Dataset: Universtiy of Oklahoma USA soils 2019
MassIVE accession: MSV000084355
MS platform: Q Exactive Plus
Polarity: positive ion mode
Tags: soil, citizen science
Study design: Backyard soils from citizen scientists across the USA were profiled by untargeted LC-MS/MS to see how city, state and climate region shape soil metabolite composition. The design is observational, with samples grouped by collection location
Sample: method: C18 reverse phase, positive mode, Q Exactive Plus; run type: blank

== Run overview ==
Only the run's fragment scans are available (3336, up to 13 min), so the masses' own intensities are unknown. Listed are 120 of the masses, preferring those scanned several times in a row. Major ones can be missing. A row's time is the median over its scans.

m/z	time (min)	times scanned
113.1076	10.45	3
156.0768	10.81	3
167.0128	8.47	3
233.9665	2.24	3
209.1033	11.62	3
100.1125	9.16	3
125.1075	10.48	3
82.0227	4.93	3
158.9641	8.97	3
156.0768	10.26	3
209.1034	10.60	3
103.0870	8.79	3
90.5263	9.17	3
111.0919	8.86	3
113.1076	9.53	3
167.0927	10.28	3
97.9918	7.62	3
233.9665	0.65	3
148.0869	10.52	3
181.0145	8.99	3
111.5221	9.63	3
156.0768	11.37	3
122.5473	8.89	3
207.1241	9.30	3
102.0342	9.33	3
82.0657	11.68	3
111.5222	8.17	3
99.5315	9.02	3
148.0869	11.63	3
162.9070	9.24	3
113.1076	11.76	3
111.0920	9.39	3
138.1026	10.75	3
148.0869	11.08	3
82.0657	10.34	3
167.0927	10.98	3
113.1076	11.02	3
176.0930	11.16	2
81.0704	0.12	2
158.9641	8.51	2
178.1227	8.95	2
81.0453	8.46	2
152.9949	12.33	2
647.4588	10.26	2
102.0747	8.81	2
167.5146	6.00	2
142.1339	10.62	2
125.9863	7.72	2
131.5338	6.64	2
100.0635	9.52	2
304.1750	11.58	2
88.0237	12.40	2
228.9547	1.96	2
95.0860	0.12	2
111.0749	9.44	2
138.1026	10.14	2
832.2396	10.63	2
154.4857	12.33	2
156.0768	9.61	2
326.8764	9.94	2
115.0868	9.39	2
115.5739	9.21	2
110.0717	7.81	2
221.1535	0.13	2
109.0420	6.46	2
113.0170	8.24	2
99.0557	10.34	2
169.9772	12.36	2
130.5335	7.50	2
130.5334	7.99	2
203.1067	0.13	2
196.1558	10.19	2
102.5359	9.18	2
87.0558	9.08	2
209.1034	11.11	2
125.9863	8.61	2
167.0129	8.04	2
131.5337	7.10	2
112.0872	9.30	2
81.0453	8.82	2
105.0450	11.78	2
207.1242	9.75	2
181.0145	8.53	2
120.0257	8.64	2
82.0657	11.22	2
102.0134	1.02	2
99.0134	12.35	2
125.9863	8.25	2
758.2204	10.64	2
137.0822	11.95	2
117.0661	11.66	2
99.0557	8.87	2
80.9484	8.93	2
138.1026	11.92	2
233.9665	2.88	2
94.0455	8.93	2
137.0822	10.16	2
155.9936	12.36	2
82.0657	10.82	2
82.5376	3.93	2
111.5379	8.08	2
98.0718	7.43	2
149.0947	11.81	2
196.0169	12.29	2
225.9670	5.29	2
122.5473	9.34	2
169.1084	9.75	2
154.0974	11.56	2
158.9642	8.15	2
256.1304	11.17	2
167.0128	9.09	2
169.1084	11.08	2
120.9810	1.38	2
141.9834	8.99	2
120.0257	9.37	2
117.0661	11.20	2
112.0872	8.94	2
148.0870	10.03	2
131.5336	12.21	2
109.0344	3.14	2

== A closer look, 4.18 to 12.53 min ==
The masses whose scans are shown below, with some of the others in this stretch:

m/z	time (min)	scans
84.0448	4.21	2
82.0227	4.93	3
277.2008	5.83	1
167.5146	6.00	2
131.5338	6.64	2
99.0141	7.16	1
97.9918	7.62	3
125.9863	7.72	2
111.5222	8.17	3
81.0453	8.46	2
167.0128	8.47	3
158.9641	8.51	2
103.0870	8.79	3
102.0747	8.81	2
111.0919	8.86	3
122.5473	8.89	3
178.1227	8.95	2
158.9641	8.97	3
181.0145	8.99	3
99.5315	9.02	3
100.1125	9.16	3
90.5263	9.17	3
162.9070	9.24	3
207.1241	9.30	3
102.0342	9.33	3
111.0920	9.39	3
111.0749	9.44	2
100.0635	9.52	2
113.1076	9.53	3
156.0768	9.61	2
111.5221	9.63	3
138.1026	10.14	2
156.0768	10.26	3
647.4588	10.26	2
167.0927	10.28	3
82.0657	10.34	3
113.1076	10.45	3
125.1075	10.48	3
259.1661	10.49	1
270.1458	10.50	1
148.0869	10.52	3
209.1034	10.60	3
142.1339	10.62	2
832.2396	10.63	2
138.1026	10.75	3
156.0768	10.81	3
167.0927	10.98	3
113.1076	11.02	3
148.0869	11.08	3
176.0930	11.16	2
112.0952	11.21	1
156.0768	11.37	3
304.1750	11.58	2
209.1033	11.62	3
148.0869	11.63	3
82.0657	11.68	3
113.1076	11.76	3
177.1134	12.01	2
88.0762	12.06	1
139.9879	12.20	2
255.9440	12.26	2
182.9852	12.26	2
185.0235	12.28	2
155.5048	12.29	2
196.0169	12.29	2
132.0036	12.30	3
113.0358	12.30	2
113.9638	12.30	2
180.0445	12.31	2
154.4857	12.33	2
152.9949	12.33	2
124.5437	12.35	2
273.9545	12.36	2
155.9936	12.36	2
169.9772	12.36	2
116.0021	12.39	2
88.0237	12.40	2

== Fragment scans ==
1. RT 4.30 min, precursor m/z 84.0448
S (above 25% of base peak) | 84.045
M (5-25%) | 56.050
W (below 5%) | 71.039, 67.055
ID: Ion C4H6NO+, likely [M+H]+ of C4H5NO; structure open. This scan alone may not settle the call.
Annotated peaks: 56.050 C3H6N+ (loss of CO); 84.045 precursor

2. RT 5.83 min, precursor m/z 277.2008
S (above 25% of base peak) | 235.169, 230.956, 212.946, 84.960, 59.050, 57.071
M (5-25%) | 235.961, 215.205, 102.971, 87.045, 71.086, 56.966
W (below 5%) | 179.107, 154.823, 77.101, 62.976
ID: Tentative composition C14H29O5+. Some main peaks are unassigned, so the spectrum may be mixed.

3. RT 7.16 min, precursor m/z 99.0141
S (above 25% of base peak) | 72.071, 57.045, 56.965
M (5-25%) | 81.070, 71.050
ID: No formula scored well. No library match.

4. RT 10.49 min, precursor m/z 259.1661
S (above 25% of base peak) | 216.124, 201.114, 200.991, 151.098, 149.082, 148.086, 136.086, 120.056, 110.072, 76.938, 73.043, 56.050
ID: Tentative composition C13H19N6+. Another ion of the same compound would help confirm this.
Annotated peaks: 56.050 C3H6N+; 110.072 C5H8N3+; 120.056 C6H6N3+; 136.086 C7H10N3+; 149.082 C7H9N4+; 151.098 C7H11N4+; 201.114 C11H13N4+ (loss of C2H6N2)

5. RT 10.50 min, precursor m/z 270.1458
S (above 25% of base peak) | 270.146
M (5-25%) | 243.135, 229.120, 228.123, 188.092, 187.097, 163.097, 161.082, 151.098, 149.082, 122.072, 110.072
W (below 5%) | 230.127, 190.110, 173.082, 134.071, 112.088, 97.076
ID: Mass differences fit HCN to 243.135. By mass alone: 151.098 C7H11N4+, 134.071 C7H8N3+, 110.072 C5H8N3+, 97.076 C5H9N2+. Commonly read as 110.072 (histidine immonium), though other structures fit. No formula scored well. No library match.

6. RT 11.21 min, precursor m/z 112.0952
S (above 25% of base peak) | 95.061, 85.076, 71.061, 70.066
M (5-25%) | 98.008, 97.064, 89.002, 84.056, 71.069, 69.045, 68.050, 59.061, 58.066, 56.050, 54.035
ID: Tentative composition C6H11N2+. What was isolated is the M+1 isotope of that ion.

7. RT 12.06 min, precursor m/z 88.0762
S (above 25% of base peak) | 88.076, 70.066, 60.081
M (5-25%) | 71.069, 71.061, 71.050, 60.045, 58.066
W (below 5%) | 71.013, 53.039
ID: Ion C4H10NO+, likely [M+H]+ of C4H9NO; structure open.
Chance of each structure for C4H9NO [M+H]+: 2-methylazetidin-2-ol, CC1(O)CCN1 (0.04); 3-aminobut-3-en-2-ol, C=C(N)C(C)O (0.04); 1-imino-2-methylpropan-2-ol, CC(C)(O)C=N (0.03); none of these (0.89)
Annotated peaks: 58.066 C3H8N+ (loss of CH2O); 60.045 C2H6NO+ (loss of C2H4); 60.081 C3H10N+ (loss of CO); 70.066 C4H8N+ (loss of H2O); 71.050 C4H7O+ (loss of NH3); 88.076 precursor

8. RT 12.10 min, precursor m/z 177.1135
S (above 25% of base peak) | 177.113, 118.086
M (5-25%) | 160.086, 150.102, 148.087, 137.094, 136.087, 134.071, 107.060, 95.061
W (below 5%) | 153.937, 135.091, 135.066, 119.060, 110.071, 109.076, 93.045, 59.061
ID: Ion formula C9H13N4+; adduct and structure open.
Annotated peaks: 59.061 C2H7N2+; 93.045 C5H5N2+ (loss of C4H8N2); 95.061 C5H7N2+ (loss of C4H6N2); 107.060 C6H7N2+ (loss of C3H6N2); 109.076 C6H9N2+ (loss of C3H4N2); 110.071 C5H8N3+ (loss of C4H5N); 119.060 C7H7N2+ (loss of C2H6N2); 134.071 C7H8N3+ (loss of C2H5N); 135.066 C6H7N4+ (loss of C3H6); 136.087 C7H10N3+ (loss of C2H3N); 137.094 C7H11N3+•; 148.087 C8H10N3+ (loss of CH3N); 150.102 C8H12N3+ (loss of HCN); 160.086 C9H10N3+ (loss of NH3); 177.113 precursor

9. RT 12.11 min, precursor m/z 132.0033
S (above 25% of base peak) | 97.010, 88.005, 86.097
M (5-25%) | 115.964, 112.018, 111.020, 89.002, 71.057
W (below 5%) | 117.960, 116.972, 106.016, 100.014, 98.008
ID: Likely magnesium adduct ion: MgC4H5O2Na+. This scan alone may not settle the call.

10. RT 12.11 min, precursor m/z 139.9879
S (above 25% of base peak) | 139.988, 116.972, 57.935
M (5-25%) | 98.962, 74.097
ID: Likely nickel adduct ion: NiC4H6N2+.

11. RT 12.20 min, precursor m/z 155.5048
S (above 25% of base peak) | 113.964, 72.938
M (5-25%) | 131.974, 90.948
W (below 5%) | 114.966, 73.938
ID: Likely inorganic or metal-containing ion.

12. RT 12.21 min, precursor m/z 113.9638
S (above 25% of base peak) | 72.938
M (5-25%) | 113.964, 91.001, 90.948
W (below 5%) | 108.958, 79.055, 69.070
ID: Likely iron adduct ion: FeC2H4NO+.

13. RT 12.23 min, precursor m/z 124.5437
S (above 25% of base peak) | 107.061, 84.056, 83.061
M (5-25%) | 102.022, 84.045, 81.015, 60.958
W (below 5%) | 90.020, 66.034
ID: No formula scored well. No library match.

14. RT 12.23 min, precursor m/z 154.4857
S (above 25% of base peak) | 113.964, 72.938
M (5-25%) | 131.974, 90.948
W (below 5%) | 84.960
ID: Likely inorganic or metal-containing ion.

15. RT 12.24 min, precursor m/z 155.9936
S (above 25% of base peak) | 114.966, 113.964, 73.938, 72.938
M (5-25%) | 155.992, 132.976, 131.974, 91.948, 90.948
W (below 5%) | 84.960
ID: Likely inorganic or metal-containing ion.

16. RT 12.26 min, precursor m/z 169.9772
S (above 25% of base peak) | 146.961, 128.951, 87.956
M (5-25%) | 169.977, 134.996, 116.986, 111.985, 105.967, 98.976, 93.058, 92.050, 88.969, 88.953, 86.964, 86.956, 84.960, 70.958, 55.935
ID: Likely inorganic or metal-containing ion.

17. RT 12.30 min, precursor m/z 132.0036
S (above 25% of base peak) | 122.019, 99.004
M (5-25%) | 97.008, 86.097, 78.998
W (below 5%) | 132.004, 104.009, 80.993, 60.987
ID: Likely magnesium adduct ion: MgC4H5O2Na+.

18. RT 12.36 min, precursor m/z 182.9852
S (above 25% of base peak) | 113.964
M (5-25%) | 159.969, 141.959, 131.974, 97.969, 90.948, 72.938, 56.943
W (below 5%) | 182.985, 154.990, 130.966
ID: Likely inorganic or metal-containing ion.

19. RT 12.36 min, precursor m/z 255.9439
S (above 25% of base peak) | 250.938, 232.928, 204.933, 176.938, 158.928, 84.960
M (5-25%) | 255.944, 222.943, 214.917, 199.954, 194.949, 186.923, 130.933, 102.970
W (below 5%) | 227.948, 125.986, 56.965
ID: Likely inorganic or metal-containing ion.

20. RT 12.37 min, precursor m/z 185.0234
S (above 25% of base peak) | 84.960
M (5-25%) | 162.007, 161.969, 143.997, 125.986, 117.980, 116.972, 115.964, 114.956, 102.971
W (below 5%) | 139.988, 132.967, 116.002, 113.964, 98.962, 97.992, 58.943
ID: Likely inorganic or metal-containing ion.

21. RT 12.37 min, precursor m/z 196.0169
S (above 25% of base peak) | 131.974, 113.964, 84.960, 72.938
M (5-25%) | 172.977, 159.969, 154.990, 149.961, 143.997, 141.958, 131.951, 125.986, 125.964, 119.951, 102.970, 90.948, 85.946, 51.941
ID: Likely inorganic or metal-containing ion.

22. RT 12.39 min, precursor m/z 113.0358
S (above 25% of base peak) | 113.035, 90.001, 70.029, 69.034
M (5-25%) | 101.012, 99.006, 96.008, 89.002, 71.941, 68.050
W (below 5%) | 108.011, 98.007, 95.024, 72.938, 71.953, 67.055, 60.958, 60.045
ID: Ion C4H5N2O2+, likely [M+H]+ of C4H4N2O2; structure open.

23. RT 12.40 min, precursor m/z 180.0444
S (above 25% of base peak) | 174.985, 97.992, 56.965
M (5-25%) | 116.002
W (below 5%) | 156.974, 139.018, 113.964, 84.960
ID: Likely calcium adduct ion: CaC6H10N3O+.

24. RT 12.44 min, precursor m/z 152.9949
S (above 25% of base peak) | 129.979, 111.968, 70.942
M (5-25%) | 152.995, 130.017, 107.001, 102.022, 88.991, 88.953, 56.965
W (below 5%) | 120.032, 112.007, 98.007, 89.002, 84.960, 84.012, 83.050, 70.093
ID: Likely inorganic or metal-containing ion.

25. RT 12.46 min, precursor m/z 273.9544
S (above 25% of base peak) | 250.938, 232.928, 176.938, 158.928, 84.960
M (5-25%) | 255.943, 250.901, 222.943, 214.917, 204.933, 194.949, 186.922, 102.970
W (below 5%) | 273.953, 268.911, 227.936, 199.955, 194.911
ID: Likely inorganic or metal-containing ion.

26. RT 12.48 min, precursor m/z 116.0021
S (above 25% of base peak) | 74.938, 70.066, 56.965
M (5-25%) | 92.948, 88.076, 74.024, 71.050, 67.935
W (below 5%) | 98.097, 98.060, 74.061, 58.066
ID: No formula scored well. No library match.

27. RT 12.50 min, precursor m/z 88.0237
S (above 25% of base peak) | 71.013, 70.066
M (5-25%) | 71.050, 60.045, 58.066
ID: No formula scored well. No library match.

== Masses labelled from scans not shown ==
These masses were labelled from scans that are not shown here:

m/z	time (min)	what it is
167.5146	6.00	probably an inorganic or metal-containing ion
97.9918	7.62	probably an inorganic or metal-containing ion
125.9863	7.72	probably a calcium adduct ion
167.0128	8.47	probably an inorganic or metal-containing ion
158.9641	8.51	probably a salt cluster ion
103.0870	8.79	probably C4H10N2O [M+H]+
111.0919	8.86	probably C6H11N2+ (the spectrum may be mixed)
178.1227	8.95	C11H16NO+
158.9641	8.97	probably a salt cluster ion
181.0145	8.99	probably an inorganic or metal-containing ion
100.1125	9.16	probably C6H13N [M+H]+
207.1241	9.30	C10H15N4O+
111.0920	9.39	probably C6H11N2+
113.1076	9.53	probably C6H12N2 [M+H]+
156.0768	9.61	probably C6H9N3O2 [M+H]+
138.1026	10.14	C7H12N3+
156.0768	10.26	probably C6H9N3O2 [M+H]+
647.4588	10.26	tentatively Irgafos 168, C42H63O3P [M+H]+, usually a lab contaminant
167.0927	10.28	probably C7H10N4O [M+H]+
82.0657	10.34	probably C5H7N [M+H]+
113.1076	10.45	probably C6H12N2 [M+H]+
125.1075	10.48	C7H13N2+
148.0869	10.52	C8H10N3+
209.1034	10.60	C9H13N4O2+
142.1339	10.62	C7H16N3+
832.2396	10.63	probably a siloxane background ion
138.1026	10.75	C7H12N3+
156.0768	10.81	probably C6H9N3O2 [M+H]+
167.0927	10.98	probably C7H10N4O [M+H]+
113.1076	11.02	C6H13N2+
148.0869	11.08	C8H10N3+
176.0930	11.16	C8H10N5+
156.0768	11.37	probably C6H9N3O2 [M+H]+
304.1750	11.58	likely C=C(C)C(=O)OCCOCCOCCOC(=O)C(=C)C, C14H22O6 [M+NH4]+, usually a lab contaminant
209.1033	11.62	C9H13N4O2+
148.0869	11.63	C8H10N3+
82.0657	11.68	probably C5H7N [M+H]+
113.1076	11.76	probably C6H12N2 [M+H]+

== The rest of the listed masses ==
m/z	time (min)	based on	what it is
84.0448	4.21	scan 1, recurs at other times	probably C4H5NO [M+H]+ (perhaps background, or a peak's tail)
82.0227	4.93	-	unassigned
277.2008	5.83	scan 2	tentatively C14H29O5+ (the spectrum may be mixed)
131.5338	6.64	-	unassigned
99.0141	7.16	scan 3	unassigned
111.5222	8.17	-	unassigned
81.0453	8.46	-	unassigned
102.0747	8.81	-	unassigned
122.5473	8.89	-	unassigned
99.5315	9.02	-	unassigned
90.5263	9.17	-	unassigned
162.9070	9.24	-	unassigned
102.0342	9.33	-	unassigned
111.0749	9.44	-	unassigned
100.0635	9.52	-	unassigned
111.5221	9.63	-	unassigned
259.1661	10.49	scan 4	tentatively C13H19N6+
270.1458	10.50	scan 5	unassigned
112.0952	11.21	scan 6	perhaps an isotope peak of C6H11N2+
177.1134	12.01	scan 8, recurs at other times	C9H13N4+ (perhaps background, or a peak's tail)
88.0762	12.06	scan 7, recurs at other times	probably C4H9NO [M+H]+ (perhaps background, or a peak's tail)
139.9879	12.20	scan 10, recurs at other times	probably a nickel adduct ion (perhaps background, or a peak's tail)
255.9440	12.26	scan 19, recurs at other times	probably an inorganic or metal-containing ion (perhaps background, or a peak's tail)
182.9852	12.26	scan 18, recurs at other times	probably an inorganic or metal-containing ion (perhaps background, or a peak's tail)
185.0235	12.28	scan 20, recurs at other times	probably an inorganic or metal-containing ion (perhaps background, or a peak's tail)
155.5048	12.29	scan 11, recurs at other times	probably an inorganic or metal-containing ion (perhaps background, or a peak's tail)
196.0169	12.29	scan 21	probably an inorganic or metal-containing ion
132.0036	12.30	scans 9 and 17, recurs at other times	probably a magnesium adduct ion (perhaps background, or a peak's tail)
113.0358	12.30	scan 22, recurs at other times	probably C4H4N2O2 [M+H]+ (perhaps background, or a peak's tail)
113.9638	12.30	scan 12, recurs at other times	probably an iron adduct ion (perhaps background, or a peak's tail)
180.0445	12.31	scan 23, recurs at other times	probably a calcium adduct ion (perhaps background, or a peak's tail)
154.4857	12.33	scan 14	probably an inorganic or metal-containing ion
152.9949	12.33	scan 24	probably an inorganic or metal-containing ion
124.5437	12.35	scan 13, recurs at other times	unassigned (perhaps background, or a peak's tail)
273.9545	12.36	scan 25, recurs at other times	probably an inorganic or metal-containing ion (perhaps background, or a peak's tail)
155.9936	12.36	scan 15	probably an inorganic or metal-containing ion
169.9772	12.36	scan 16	probably an inorganic or metal-containing ion
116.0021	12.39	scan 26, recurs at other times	unassigned (perhaps background, or a peak's tail)
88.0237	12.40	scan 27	unassigned